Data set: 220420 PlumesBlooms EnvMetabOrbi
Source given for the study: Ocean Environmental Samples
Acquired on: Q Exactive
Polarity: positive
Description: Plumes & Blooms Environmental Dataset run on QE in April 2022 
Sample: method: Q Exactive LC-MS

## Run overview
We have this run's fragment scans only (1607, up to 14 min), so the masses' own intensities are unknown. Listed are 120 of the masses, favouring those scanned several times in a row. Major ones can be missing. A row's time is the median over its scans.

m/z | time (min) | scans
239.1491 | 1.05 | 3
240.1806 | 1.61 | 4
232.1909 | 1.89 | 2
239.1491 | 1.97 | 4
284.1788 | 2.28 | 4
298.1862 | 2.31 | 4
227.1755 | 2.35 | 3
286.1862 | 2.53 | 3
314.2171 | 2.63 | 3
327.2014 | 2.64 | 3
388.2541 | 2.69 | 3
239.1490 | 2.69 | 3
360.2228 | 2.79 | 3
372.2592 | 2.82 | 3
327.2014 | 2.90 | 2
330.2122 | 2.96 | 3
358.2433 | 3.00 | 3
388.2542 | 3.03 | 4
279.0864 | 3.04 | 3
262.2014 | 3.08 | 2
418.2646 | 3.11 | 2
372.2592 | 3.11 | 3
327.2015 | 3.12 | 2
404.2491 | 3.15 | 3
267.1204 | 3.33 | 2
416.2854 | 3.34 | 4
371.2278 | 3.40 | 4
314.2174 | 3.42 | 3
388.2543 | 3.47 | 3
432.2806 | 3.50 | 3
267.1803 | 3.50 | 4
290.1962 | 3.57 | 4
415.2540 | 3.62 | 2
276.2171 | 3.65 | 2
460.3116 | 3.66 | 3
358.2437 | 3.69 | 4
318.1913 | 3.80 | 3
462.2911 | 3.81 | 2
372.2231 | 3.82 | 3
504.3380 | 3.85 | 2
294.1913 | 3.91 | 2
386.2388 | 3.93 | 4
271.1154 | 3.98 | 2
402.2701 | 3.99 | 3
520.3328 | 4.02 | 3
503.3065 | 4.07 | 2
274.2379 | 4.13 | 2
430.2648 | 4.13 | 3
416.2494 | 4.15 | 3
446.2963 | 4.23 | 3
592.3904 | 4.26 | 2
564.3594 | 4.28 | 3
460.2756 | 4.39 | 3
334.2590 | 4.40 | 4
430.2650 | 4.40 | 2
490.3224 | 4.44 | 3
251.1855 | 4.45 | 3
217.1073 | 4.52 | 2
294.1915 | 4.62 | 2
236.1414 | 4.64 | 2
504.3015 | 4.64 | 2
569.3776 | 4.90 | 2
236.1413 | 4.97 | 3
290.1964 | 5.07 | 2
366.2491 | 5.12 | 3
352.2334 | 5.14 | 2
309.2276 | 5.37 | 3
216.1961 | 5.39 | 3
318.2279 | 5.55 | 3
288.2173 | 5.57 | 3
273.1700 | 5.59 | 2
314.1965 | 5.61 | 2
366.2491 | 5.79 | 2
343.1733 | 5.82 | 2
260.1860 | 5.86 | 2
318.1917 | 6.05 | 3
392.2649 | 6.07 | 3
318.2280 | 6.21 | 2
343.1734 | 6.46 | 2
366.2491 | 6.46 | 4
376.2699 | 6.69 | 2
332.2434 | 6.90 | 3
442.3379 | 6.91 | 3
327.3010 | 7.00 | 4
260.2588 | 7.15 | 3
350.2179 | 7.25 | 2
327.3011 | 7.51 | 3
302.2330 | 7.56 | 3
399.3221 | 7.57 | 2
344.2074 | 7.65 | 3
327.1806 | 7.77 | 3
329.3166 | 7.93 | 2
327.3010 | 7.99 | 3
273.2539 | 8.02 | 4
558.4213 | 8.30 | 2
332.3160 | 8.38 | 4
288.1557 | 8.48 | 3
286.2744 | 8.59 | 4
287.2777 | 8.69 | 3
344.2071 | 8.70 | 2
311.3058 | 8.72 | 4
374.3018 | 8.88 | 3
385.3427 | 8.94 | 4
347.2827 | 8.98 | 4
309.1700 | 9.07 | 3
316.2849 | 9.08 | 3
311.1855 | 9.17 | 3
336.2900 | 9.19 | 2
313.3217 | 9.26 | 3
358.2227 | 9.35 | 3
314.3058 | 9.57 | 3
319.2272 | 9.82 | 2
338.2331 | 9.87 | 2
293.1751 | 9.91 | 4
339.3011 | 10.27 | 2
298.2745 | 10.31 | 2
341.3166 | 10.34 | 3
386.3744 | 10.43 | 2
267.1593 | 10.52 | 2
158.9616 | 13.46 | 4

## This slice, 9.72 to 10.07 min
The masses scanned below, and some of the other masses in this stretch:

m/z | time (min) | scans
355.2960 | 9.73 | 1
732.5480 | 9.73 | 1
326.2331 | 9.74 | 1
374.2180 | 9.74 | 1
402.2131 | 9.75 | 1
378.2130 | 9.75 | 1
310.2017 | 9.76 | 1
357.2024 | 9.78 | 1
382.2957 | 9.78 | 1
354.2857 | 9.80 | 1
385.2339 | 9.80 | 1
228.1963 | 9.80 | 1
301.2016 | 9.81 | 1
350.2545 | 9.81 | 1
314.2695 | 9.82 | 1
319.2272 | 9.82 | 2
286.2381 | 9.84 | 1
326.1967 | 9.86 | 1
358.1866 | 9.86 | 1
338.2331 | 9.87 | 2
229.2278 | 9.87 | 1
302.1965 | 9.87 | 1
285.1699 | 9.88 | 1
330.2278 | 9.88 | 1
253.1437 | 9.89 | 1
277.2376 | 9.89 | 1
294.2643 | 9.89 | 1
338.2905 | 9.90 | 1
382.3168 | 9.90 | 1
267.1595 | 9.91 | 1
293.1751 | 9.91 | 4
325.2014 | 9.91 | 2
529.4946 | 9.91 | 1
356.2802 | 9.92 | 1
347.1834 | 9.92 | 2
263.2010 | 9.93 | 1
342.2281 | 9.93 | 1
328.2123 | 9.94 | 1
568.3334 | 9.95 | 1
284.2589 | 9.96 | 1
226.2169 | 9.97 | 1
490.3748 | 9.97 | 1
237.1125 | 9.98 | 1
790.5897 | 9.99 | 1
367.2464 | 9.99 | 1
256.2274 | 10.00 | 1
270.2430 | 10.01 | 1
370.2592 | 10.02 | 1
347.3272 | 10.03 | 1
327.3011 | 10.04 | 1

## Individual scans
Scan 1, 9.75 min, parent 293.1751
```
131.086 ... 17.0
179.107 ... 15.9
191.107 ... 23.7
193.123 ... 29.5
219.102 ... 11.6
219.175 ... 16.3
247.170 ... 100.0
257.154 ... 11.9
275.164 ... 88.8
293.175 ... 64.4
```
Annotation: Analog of Terrecyclic Acid (C=C1C(=O)CC2C3CCC(C(=O)O)C12CC3(C)C); mass difference +44.0262, +C2H4O. That gives C17H24O4 ([M+H]+). Treat the relationship as a lead only.
Peak assignments: 293.175 precursor; 275.164 C17H23O3+ (H2O lost); 257.154 C17H21O2+ (2 H2O lost); 247.170 C16H23O2+ (CH2O2 lost); 219.175 C15H23O+ (C2H2O3 lost); 219.102 C13H15O3+ (C4H10O lost); 191.107 C12H15O2+; 131.086 C10H11+

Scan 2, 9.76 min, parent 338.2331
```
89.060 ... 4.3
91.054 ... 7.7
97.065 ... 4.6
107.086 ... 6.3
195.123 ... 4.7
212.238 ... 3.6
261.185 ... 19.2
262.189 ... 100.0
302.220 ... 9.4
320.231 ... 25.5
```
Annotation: Ion formula C19H32NO4+; adduct and structure open. This scan alone may not settle the call. Some main peaks are unassigned, so the spectrum may be mixed.

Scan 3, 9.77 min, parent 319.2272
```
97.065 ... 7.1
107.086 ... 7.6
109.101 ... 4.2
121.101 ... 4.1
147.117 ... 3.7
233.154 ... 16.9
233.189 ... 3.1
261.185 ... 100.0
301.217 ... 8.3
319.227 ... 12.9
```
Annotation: Ion formula C20H31O3+; adduct and structure open. (p = 1.00).
Peak assignments: 319.227 precursor; 301.217 C20H29O2+ (H2O lost); 261.185 C17H25O2+ (C3H6O lost); 233.154 C15H21O2+ (C5H10O lost); 121.101 C9H13+; 109.101 C8H13+; 107.086 C8H11+; 97.065 C6H9O+

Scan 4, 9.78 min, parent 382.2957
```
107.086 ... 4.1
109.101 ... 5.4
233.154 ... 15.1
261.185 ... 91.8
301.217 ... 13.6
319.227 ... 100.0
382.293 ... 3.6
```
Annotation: Likely formula C22H36O4 ([M+NH4]+, ion C22H40NO4+). (p = 0.90).
Peak assignments: 382.293 precursor; 319.227 C20H31O3+; 301.217 C20H29O2+; 109.101 C8H13+; 107.086 C8H11+

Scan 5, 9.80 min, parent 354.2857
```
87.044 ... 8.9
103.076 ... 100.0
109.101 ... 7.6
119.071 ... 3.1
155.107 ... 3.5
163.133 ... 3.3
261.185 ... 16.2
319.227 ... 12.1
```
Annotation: Fragments with one fitting formula: 109.101 C8H13+, 103.076 C5H11O2+, 87.044 C4H7O2+.

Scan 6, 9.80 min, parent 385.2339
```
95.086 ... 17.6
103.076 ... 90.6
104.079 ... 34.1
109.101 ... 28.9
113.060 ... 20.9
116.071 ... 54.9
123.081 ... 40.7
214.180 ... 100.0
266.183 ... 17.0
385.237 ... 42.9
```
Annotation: Fragments with one fitting formula: 123.081 C8H11O+, 116.071 C5H10NO2+, 113.060 C6H9O2+, 109.101 C8H13+, 103.076 C5H11O2+, 95.086 C7H11+. Ranked ion formulas (unconfirmed): C19H33N2O6+ 0.46.

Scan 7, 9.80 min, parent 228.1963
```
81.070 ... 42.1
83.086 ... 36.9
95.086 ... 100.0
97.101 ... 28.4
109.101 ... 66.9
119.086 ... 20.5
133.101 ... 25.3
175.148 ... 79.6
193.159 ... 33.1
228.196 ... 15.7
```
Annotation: Ion formula C13H26NO2+; adduct and structure open. (p = 1.00). Likely class: Fatty Acyls.
Peak assignments: 228.196 precursor; 193.159 C13H21O+ (H2O + NH3 lost); 175.148 C13H19+ (2 H2O + NH3 lost); 133.101 C10H13+; 119.086 C9H11+; 109.101 C8H13+; 97.101 C7H13+; 95.086 C7H11+; 83.086 C6H11+; 81.070 C6H9+

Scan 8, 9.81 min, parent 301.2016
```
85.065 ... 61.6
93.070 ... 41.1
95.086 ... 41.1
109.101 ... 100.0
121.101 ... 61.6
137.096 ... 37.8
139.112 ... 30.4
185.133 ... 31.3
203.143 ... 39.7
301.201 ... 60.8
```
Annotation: Ion formula probably C16H29O5+. (p = 0.59).
Peak assignments: 301.201 precursor; 203.143 C14H19O+; 185.133 C14H17+; 139.112 C9H15O+; 137.096 C9H13O+; 121.101 C9H13+; 109.101 C8H13+; 95.086 C7H11+; 93.070 C7H9+; 85.065 C5H9O+

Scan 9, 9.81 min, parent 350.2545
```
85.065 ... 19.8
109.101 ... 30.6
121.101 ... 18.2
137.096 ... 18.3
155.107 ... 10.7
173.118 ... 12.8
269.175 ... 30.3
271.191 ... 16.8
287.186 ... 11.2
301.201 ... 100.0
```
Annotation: Ion formula probably C17H36NO6+. (p = 0.85).
Peak assignments: 301.201 C16H29O5+; 287.186 C15H27O5+; 271.191 C15H27O4+; 269.175 C15H25O4+; 173.118 C9H17O3+; 155.107 C9H15O2+; 137.096 C9H13O+; 121.101 C9H13+; 109.101 C8H13+; 85.065 C5H9O+

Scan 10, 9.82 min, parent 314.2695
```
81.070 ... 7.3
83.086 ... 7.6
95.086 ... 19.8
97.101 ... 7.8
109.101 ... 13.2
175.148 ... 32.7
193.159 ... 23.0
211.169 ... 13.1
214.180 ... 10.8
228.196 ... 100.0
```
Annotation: Ion formula C18H36NO3+; adduct and structure open. This scan alone may not settle the call. (p = 0.94).
Peak assignments: 228.196 C13H26NO2+ (C5H10O lost); 214.180 C12H24NO2+; 211.169 C13H23O2+; 109.101 C8H13+; 97.101 C7H13+; 95.086 C7H11+; 83.086 C6H11+; 81.070 C6H9+

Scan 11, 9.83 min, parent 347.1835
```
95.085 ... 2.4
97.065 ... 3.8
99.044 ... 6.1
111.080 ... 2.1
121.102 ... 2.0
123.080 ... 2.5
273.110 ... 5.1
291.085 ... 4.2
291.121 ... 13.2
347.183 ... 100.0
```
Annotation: Ion formula probably C18H28NaO5+. (p = 0.64).
Peak assignments: 347.183 precursor; 291.121 C14H20NaO5+ (C4H8 lost); 273.110 C14H18NaO4+ (C4H10O lost); 123.080 C8H11O+; 121.102 C9H13+; 111.080 C7H11O+; 99.044 C5H7O2+; 97.065 C6H9O+; 95.085 C7H11+

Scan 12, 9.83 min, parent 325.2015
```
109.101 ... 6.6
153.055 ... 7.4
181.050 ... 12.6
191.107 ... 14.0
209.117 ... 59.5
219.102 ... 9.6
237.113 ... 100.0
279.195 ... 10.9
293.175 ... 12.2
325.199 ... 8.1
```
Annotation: Ion formula probably C18H29O5+. (p = 0.76).
Peak assignments: 325.199 precursor; 293.175 C17H25O4+ (CH4O lost); 279.195 C17H27O3+ (CH2O2 lost); 237.113 C13H17O4+ (C5H12O lost); 209.117 C12H17O3+; 191.107 C12H15O2+; 181.050 C9H9O4+; 153.055 C8H9O3+; 109.101 C8H13+

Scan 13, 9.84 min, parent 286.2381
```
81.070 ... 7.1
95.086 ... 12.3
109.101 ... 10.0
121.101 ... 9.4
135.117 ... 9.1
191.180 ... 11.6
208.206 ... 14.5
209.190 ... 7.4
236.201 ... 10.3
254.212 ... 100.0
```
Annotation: Ion formula C16H32NO3+; adduct and structure open. (p = 1.00).
Peak assignments: 254.212 C15H28NO2+ (CH4O lost); 236.201 C15H26NO+; 209.190 C14H25O+ (C2H7NO2 lost); 208.206 C14H26N+ (C2H6O3 lost); 191.180 C14H23+; 135.117 C10H15+; 121.101 C9H13+; 109.101 C8H13+; 95.086 C7H11+; 81.070 C6H9+

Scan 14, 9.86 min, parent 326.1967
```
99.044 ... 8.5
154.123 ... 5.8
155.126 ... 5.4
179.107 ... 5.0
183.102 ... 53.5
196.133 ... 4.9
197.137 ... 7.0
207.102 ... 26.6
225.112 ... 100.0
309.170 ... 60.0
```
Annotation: Ion formula C17H28NO5+; adduct and structure open. (p = 0.98).
Peak assignments: 309.170 C17H25O5+ (NH3 lost); 225.112 C12H17O4+; 207.102 C12H15O3+; 196.133 C11H18NO2+; 183.102 C10H15O3+; 179.107 C11H15O2+; 154.123 C9H16NO+; 99.044 C5H7O2+

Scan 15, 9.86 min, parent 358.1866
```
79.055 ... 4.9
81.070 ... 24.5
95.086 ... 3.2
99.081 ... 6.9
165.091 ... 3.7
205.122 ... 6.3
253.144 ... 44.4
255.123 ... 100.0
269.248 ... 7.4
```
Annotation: Ion formula probably C17H28NO7+. (p = 0.54).
Peak assignments: 255.123 C13H19O5+; 253.144 C14H21O4+; 205.122 C13H17O2+; 99.081 C6H11O+; 81.070 C6H9+; 79.055 C6H7+

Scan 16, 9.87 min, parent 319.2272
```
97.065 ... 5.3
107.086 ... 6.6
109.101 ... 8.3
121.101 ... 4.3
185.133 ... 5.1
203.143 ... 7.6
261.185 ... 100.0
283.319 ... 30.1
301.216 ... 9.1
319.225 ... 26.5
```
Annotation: Ion formula C20H31O3+; adduct and structure open. (p = 1.00).
Peak assignments: 319.225 precursor; 301.216 C20H29O2+ (H2O lost); 261.185 C17H25O2+ (C3H6O lost); 203.143 C14H19O+; 185.133 C14H17+; 121.101 C9H13+; 109.101 C8H13+; 107.086 C8H11+; 97.065 C6H9O+

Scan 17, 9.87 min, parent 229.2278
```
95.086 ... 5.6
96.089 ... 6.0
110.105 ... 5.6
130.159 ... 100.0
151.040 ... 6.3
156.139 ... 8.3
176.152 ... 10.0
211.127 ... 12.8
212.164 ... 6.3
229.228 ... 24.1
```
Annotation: Likely formula C13H28N2O ([M+H]+, ion C13H29N2O+). This scan alone may not settle the call. (p = 0.91).
Peak assignments: 229.228 precursor; 156.139 C9H18NO+ (C4H11N lost); 130.159 C8H20N+ (C5H9NO lost); 95.086 C7H11+
Candidates for C13H28N2O [M+H]+, with the chance of each: 1,1,3-tributylurea, CCCCNC(=O)N(CCCC)CCCC 0.20; none of these 0.80

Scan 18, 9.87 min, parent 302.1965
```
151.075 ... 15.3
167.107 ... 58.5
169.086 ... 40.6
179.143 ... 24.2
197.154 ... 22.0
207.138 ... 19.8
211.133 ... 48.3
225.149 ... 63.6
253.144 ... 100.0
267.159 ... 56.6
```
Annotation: Ion formula C15H28NO5+; adduct and structure open. (p = 1.00).
Peak assignments: 267.159 C15H23O4+ (H2O + NH3 lost); 253.144 C14H21O4+; 225.149 C13H21O3+ (C2H7NO2 lost); 211.133 C12H19O3+ (C3H9NO2 lost); 207.138 C13H19O2+; 197.154 C12H21O2+; 179.143 C12H19O+; 169.086 C9H13O3+; 167.107 C10H15O2+; 151.075 C9H11O2+

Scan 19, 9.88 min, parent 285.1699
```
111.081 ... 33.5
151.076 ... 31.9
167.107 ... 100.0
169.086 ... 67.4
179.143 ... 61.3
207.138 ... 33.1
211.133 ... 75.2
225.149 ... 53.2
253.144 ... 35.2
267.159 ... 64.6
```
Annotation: Ion formula C15H25O5+; adduct and structure open. (p = 0.99).
Peak assignments: 267.159 C15H23O4+ (H2O lost); 253.144 C14H21O4+ (CH4O lost); 225.149 C13H21O3+ (C2H4O2 lost); 211.133 C12H19O3+ (C3H6O2 lost); 207.138 C13H19O2+ (C2H6O3 lost); 179.143 C12H19O+; 169.086 C9H13O3+; 167.107 C10H15O2+; 151.076 C9H11O2+; 111.081 C7H11O+

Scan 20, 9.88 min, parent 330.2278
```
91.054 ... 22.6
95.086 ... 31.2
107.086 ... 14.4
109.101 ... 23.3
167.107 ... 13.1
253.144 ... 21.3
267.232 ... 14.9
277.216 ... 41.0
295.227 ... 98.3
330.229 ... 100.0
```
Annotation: Ion formula C17H32NO5+; adduct and structure open. (p = 0.91).
Peak assignments: 330.229 precursor; 253.144 C14H21O4+; 167.107 C10H15O2+; 109.101 C8H13+; 107.086 C8H11+; 95.086 C7H11+; 91.054 C7H7+

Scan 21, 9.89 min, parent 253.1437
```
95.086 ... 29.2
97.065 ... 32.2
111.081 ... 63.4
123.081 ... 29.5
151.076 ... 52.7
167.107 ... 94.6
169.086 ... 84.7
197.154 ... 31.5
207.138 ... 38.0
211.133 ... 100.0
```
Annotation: Ion formula C14H21O4+; adduct and structure open. (p = 1.00).
Peak assignments: 211.133 C12H19O3+ (C2H2O lost); 207.138 C13H19O2+ (CH2O2 lost); 197.154 C12H21O2+ (C2O2 lost); 169.086 C9H13O3+ (C5H8O lost); 167.107 C10H15O2+ (C4H6O2 lost); 151.076 C9H11O2+; 123.081 C8H11O+; 111.081 C7H11O+; 97.065 C6H9O+; 95.086 C7H11+

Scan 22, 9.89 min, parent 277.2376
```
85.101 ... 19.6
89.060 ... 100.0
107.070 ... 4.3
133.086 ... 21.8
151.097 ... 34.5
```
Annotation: Ion formula C15H33O4+; adduct and structure open. (p = 1.00).
Peak assignments: 151.097 C6H15O4+; 107.070 C4H11O3+; 85.101 C6H13+

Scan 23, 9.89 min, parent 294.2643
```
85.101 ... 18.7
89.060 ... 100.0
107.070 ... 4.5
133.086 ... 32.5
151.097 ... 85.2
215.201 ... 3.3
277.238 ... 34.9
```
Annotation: Likely formula C15H32O4 ([M+NH4]+, ion C15H36NO4+). (p = 0.99).
Peak assignments: 277.238 C15H33O4+ (NH3 lost); 151.097 C6H15O4+; 107.070 C4H11O3+; 85.101 C6H13+
Candidates for C15H32O4 [M+NH4]+, with the chance of each: 2-[2-(2-nonoxyethoxy)ethoxy]ethanol, CCCCCCCCCOCCOCCOCCO 0.45; 2-[2-[2-(7-methyloctoxy)ethoxy]ethoxy]ethanol, CC(C)CCCCCCOCCOCCOCCO 0.04; none of these 0.51

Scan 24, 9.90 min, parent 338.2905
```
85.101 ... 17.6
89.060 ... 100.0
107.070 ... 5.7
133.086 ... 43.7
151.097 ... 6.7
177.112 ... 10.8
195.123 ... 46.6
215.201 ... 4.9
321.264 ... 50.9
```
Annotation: Likely formula C17H36O5 ([M+NH4]+, ion C17H40NO5+). (p = 1.00). Likely class: Organooxygen compounds.
Peak assignments: 321.264 C17H37O5+ (NH3 lost); 195.123 C8H19O5+; 151.097 C6H15O4+; 107.070 C4H11O3+; 85.101 C6H13+
Candidates for C17H36O5 [M+NH4]+, with the chance of each: 2-[2-[2-(2-nonoxyethoxy)ethoxy]ethoxy]ethanol, CCCCCCCCCOCCOCCOCCOCCO 0.34; 2-[2-[2-[2-(7-methyloctoxy)ethoxy]ethoxy]ethoxy]ethanol, CC(C)CCCCCCOCCOCCOCCOCCO 0.06; none of these 0.60

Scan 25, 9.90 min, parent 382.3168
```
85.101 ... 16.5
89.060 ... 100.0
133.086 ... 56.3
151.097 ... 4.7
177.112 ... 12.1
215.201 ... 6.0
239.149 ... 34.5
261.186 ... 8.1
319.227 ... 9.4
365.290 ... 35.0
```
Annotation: Likely formula C19H40O6 ([M+NH4]+, ion C19H44NO6+). (p = 0.98).
Peak assignments: 365.290 C19H41O6+ (NH3 lost); 239.149 C10H23O6+; 177.112 C8H17O4+; 151.097 C6H15O4+; 133.086 C6H13O3+; 89.060 C4H9O2+; 85.101 C6H13+

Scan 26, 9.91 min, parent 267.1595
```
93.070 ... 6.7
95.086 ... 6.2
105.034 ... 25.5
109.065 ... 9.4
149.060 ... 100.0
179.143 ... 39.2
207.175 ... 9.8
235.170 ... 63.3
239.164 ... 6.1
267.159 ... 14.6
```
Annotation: Likely formula C15H22O4 ([M+H]+, ion C15H23O4+). (p = 0.75).
Peak assignments: 267.159 precursor; 239.164 C14H23O3+ (CO lost); 179.143 C12H19O+ (C3H4O3 lost); 149.060 C9H9O2+; 109.065 C7H9O+; 105.034 C7H5O+; 95.086 C7H11+; 93.070 C7H9+
Candidates for C15H22O4 [M+H]+, with the chance of each: 2-(2-butoxyethoxy)ethyl benzoate, CCCCOCCOCCOC(=O)c1ccccc1 0.26; none of these 0.74

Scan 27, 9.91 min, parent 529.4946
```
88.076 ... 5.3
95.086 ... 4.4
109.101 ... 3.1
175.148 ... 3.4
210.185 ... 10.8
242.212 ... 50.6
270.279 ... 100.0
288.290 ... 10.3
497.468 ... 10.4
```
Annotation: Ion formula probably C31H65N2O4+. (p = 0.53).
Peak assignments: 497.468 C30H61N2O3+ (CH4O lost); 288.290 C17H38NO2+; 270.279 C17H36NO+; 242.212 C14H28NO2+; 210.185 C13H24NO+; 95.086 C7H11+; 88.076 C4H10NO+

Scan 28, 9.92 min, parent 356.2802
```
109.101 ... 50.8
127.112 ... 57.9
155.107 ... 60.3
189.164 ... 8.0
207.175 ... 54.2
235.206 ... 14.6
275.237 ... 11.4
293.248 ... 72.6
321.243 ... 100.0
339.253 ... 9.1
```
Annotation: Likely formula C20H34O4 ([M+NH4]+, ion C20H38NO4+). (p = 0.99).
Peak assignments: 339.253 C20H35O4+ (NH3 lost); 321.243 C20H33O3+ (H2O + NH3 lost); 293.248 C19H33O2+ (CH5NO2 lost); 275.237 C19H31O+; 235.206 C16H27O+; 207.175 C14H23O+; 189.164 C14H21+; 155.107 C9H15O2+; 127.112 C8H15O+; 109.101 C8H13+

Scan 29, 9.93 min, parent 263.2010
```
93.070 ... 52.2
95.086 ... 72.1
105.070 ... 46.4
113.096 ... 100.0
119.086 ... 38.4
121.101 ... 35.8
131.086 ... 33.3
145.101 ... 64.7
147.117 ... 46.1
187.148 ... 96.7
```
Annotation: Ion formula C17H27O2+; adduct and structure open. (p = 1.00).
Peak assignments: 187.148 C14H19+ (C3H8O2 lost); 147.117 C11H15+; 145.101 C11H13+; 131.086 C10H11+; 121.101 C9H13+; 119.086 C9H11+; 113.096 C7H13O+; 105.070 C8H9+; 95.086 C7H11+; 93.070 C7H9+

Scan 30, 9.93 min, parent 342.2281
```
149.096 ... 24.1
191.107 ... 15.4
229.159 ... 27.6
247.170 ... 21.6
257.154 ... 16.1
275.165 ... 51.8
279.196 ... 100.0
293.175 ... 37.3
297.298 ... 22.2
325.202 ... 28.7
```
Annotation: Likely formula C18H28O5 ([M+NH4]+, ion C18H32NO5+). (p = 0.98).
Peak assignments: 325.202 C18H29O5+ (NH3 lost); 293.175 C17H25O4+; 279.196 C17H27O3+ (CH5NO2 lost); 275.165 C17H23O3+; 257.154 C17H21O2+; 247.170 C16H23O2+; 229.159 C16H21O+; 149.096 C10H13O+

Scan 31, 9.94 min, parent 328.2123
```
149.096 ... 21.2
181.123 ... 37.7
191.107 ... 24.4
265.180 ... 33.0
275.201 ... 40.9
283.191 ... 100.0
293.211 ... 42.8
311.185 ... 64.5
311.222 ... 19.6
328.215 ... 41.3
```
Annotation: Likely formula C17H26O5 ([M+NH4]+, ion C17H30NO5+). (p = 0.90).
Peak assignments: 328.215 precursor; 311.185 C17H27O5+ (NH3 lost); 283.191 C16H27O4+ (CH3NO lost); 265.180 C16H25O3+ (CH5NO2 lost); 181.123 C11H17O2+; 149.096 C10H13O+

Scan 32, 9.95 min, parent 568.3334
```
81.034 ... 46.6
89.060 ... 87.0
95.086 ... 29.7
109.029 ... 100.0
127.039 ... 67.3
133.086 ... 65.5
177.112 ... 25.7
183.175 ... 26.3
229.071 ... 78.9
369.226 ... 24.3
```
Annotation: Likely formula C26H46O12 ([M+NH4]+, ion C26H50NO12+). (p = 0.91). Likely class: Saccharolipids.
Peak assignments: 229.071 C10H13O6+; 183.175 C12H23O+; 177.112 C8H17O4+; 133.086 C6H13O3+; 127.039 C6H7O3+; 109.029 C6H5O2+; 95.086 C7H11+; 89.060 C4H9O2+; 81.034 C5H5O+

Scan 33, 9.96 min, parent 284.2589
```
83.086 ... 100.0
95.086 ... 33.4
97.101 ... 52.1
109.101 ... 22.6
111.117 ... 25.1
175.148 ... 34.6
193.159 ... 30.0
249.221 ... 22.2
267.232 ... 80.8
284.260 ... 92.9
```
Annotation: Ion formula C17H34NO2+; adduct and structure open. (p = 1.00).
Peak assignments: 284.260 precursor; 267.232 C17H31O2+ (NH3 lost); 249.221 C17H29O+ (H2O + NH3 lost); 111.117 C8H15+; 109.101 C8H13+; 97.101 C7H13+; 95.086 C7H11+; 83.086 C6H11+

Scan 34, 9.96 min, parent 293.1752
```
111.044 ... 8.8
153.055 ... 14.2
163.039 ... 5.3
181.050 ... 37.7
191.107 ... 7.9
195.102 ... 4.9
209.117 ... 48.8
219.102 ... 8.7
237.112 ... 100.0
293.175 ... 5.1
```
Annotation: Ion formula C17H25O4+; adduct and structure open. (p = 0.99).
Peak assignments: 293.175 precursor; 237.112 C13H17O4+ (C4H8 lost); 219.102 C13H15O3+ (C4H10O lost); 209.117 C12H17O3+ (C5H8O lost); 195.102 C11H15O3+ (C6H10O lost); 191.107 C12H15O2+; 181.050 C9H9O4+; 163.039 C9H7O3+; 153.055 C8H9O3+; 111.044 C6H7O2+

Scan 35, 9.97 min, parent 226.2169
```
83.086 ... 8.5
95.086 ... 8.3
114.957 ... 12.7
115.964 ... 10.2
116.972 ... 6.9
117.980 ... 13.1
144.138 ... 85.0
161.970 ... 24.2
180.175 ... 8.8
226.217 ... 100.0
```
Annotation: Likely formula C14H27NO ([M+H]+, ion C14H28NO+). (p = 0.78).
Peak assignments: 226.217 precursor; 180.175 C12H22N+ (C2H6O lost); 144.138 C8H18NO+ (C6H10 lost); 95.086 C7H11+; 83.086 C6H11+
Candidates for C14H27NO [M+H]+, with the chance of each: N-cyclohexyloctanamide, CCCCCCCC(=O)NC1CCCCC1 0.09; N-cyclohexyl-N-methylheptanamide, CCCCCCC(=O)N(C)C1CCCCC1 0.04; none of these 0.87

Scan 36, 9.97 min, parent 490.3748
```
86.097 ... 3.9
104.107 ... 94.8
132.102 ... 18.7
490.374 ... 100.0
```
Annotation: Ion formula C26H52NO7+; adduct and structure open. (p = 0.99).
Peak assignments: 490.374 precursor; 132.102 C6H14NO2+; 104.107 C5H14NO+; 86.097 C5H12N+

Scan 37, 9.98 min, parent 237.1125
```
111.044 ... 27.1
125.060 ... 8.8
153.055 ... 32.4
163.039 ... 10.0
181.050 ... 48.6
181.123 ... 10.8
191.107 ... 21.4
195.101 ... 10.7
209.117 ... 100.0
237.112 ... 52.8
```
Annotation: Ion formula C13H17O4+; adduct and structure open. (p = 0.99).
Peak assignments: 237.112 precursor; 209.117 C12H17O3+ (CO lost); 195.101 C11H15O3+ (C2H2O lost); 191.107 C12H15O2+ (CH2O2 lost); 181.123 C11H17O2+ (C2O2 lost); 181.050 C9H9O4+ (C4H8 lost); 163.039 C9H7O3+ (C4H10O lost); 153.055 C8H9O3+ (C5H8O lost); 125.060 C7H9O2+; 111.044 C6H7O2+

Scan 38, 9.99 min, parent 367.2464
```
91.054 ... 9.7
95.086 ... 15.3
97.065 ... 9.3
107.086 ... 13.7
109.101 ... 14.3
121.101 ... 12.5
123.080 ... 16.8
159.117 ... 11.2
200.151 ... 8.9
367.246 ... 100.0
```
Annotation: Fragments with one fitting formula: 159.117 C12H15+, 123.080 C8H11O+, 121.101 C9H13+, 109.101 C8H13+, 107.086 C8H11+, 97.065 C6H9O+, 95.086 C7H11+, 91.054 C7H7+. Commonly read as 91.054 (benzyl or tropylium), though other structures fit.

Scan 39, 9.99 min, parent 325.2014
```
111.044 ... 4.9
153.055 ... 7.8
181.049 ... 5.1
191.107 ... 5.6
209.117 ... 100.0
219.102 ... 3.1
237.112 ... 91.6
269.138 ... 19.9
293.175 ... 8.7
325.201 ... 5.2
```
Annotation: Appears at about the same time as scan 30, and together they fit one molecule, C18H28O5, as [M+NH4]+ there and [M+H]+ here. So this ion is probably C18H29O5+.
Peak assignments: 325.201 precursor; 293.175 C17H25O4+ (CH4O lost); 269.138 C14H21O5+ (C4H8 lost); 237.112 C13H17O4+ (C5H12O lost); 209.117 C12H17O3+; 191.107 C12H15O2+; 181.049 C9H9O4+; 153.055 C8H9O3+; 111.044 C6H7O2+

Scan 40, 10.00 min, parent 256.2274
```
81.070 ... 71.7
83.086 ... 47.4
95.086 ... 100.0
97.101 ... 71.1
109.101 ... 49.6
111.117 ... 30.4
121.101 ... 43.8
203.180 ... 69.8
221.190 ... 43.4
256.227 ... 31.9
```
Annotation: Ion formula C15H30NO2+; adduct and structure open. (p = 0.99).
Peak assignments: 256.227 precursor; 221.190 C15H25O+ (H2O + NH3 lost); 203.180 C15H23+ (2 H2O + NH3 lost); 121.101 C9H13+; 111.117 C8H15+; 109.101 C8H13+; 97.101 C7H13+; 95.086 C7H11+; 83.086 C6H11+; 81.070 C6H9+

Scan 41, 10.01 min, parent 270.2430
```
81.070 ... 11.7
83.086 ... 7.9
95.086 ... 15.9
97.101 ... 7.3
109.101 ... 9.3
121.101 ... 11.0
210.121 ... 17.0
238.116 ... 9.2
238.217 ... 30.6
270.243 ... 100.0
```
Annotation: Ion formula C16H32NO2+; adduct and structure open. (p = 1.00).
Peak assignments: 270.243 precursor; 238.217 C15H28NO+ (CH4O lost); 121.101 C9H13+; 109.101 C8H13+; 97.101 C7H13+; 95.086 C7H11+; 83.086 C6H11+; 81.070 C6H9+

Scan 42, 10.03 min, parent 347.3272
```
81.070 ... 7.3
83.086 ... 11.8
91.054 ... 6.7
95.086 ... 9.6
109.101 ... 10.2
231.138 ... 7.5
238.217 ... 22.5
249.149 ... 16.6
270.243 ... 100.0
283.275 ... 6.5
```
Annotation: Fragments with one fitting formula: 109.101 C8H13+, 95.086 C7H11+, 91.054 C7H7+, 83.086 C6H11+, 81.070 C6H9+. Ranked ion formulas (unconfirmed): C19H43N2O3+ 0.16.

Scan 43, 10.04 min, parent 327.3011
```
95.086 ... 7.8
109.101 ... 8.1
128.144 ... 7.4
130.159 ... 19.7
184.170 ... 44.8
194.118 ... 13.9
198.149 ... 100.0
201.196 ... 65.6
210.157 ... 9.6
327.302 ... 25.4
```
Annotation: Likely formula C19H38N2O2 ([M+H]+, ion C19H39N2O2+). (p = 0.71).
Peak assignments: 327.302 precursor; 201.196 C11H25N2O+; 198.149 C11H20NO2+; 184.170 C11H22NO+; 130.159 C8H20N+; 128.144 C8H18N+; 109.101 C8H13+; 95.086 C7H11+
Candidates for C19H38N2O2 [M+H]+, with the chance of each: CCCCCCCC(=O)NC(C)C(=O)NC(C)CCCC(C)C 0.13; N,N,N',N'-tetrabutylpropanediamide, CCCCN(CCCC)C(=O)CC(=O)N(CCCC)CCCC 0.12; N,N'-1,3-Propanediylbis(2-propylpentanamide), CCCC(CCC)C(=O)NCCCNC(=O)C(CCC)CCC 0.08; none of these 0.67

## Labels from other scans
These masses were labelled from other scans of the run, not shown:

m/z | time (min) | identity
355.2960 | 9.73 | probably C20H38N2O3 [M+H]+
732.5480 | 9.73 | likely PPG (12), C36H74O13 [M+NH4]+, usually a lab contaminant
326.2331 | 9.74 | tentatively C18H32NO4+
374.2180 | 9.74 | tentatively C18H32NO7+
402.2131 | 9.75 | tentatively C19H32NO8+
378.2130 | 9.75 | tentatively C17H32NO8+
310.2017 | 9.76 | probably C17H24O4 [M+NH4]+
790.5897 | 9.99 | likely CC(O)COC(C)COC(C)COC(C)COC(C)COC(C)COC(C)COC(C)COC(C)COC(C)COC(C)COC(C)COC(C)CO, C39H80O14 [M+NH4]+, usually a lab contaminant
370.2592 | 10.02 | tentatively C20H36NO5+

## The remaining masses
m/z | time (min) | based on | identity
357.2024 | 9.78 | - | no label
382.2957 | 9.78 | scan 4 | probably C22H36O4 [M+NH4]+
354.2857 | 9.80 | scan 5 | no label
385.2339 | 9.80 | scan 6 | no label
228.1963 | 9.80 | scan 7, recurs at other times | C13H26NO2+ (perhaps background, or a peak's tail)
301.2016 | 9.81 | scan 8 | tentatively C16H29O5+
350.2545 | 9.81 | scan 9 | tentatively C17H36NO6+
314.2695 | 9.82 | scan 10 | probably C18H36NO3+
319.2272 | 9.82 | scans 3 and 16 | C20H31O3+
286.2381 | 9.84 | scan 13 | C16H32NO3+
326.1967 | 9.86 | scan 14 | C17H28NO5+
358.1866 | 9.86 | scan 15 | tentatively C17H28NO7+
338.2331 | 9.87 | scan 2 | probably C19H32NO4+ (the spectrum may be mixed)
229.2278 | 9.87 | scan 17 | probably C13H28N2O [M+H]+
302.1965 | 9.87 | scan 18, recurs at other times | C15H28NO5+ (perhaps background, or a peak's tail)
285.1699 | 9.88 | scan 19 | C15H25O5+
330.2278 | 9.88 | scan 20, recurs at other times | C17H32NO5+ (perhaps background, or a peak's tail)
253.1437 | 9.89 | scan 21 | C14H21O4+
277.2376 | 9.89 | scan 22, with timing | probably [M+H]+ of the molecule that gives 294.2643 (C15H32O4)
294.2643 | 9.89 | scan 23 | probably C15H32O4 [M+NH4]+
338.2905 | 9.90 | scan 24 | probably C17H36O5 [M+NH4]+
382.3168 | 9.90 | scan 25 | probably C19H40O6 [M+NH4]+
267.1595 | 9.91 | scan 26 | probably C15H22O4 [M+H]+
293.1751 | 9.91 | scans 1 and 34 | probably C17H24O4 [M+H]+
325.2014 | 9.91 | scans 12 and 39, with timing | probably [M+H]+ of the molecule that gives 342.2281 (C18H28O5)
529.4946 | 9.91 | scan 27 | tentatively C31H65N2O4+
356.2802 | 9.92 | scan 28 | probably C20H34O4 [M+NH4]+
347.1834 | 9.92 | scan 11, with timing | probably [M+Na]+ of the molecule that gives 342.2281 (C18H28O5)
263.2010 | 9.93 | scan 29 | C17H27O2+
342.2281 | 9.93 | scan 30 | probably C18H28O5 [M+NH4]+
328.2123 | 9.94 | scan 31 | probably C17H26O5 [M+NH4]+
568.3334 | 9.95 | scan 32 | probably C26H46O12 [M+NH4]+
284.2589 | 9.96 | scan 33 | C17H34NO2+
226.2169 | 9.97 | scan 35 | probably C14H27NO [M+H]+
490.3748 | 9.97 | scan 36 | C26H52NO7+
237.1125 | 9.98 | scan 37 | C13H17O4+
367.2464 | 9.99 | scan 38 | no label
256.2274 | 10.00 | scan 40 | C15H30NO2+
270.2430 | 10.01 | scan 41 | C16H32NO2+
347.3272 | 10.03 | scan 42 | no label
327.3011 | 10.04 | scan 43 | probably C19H38N2O2 [M+H]+

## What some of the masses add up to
- At 9.89 min, 2 masses probably come from one molecule, C15H32O4: 294.2643 [M+NH4]+ and 277.2376 [M+H]+.
- At 9.93 min, 3 masses probably come from one molecule, C18H28O5: 342.2281 [M+NH4]+, 325.2014 [M+H]+ and 347.1834 [M+Na]+.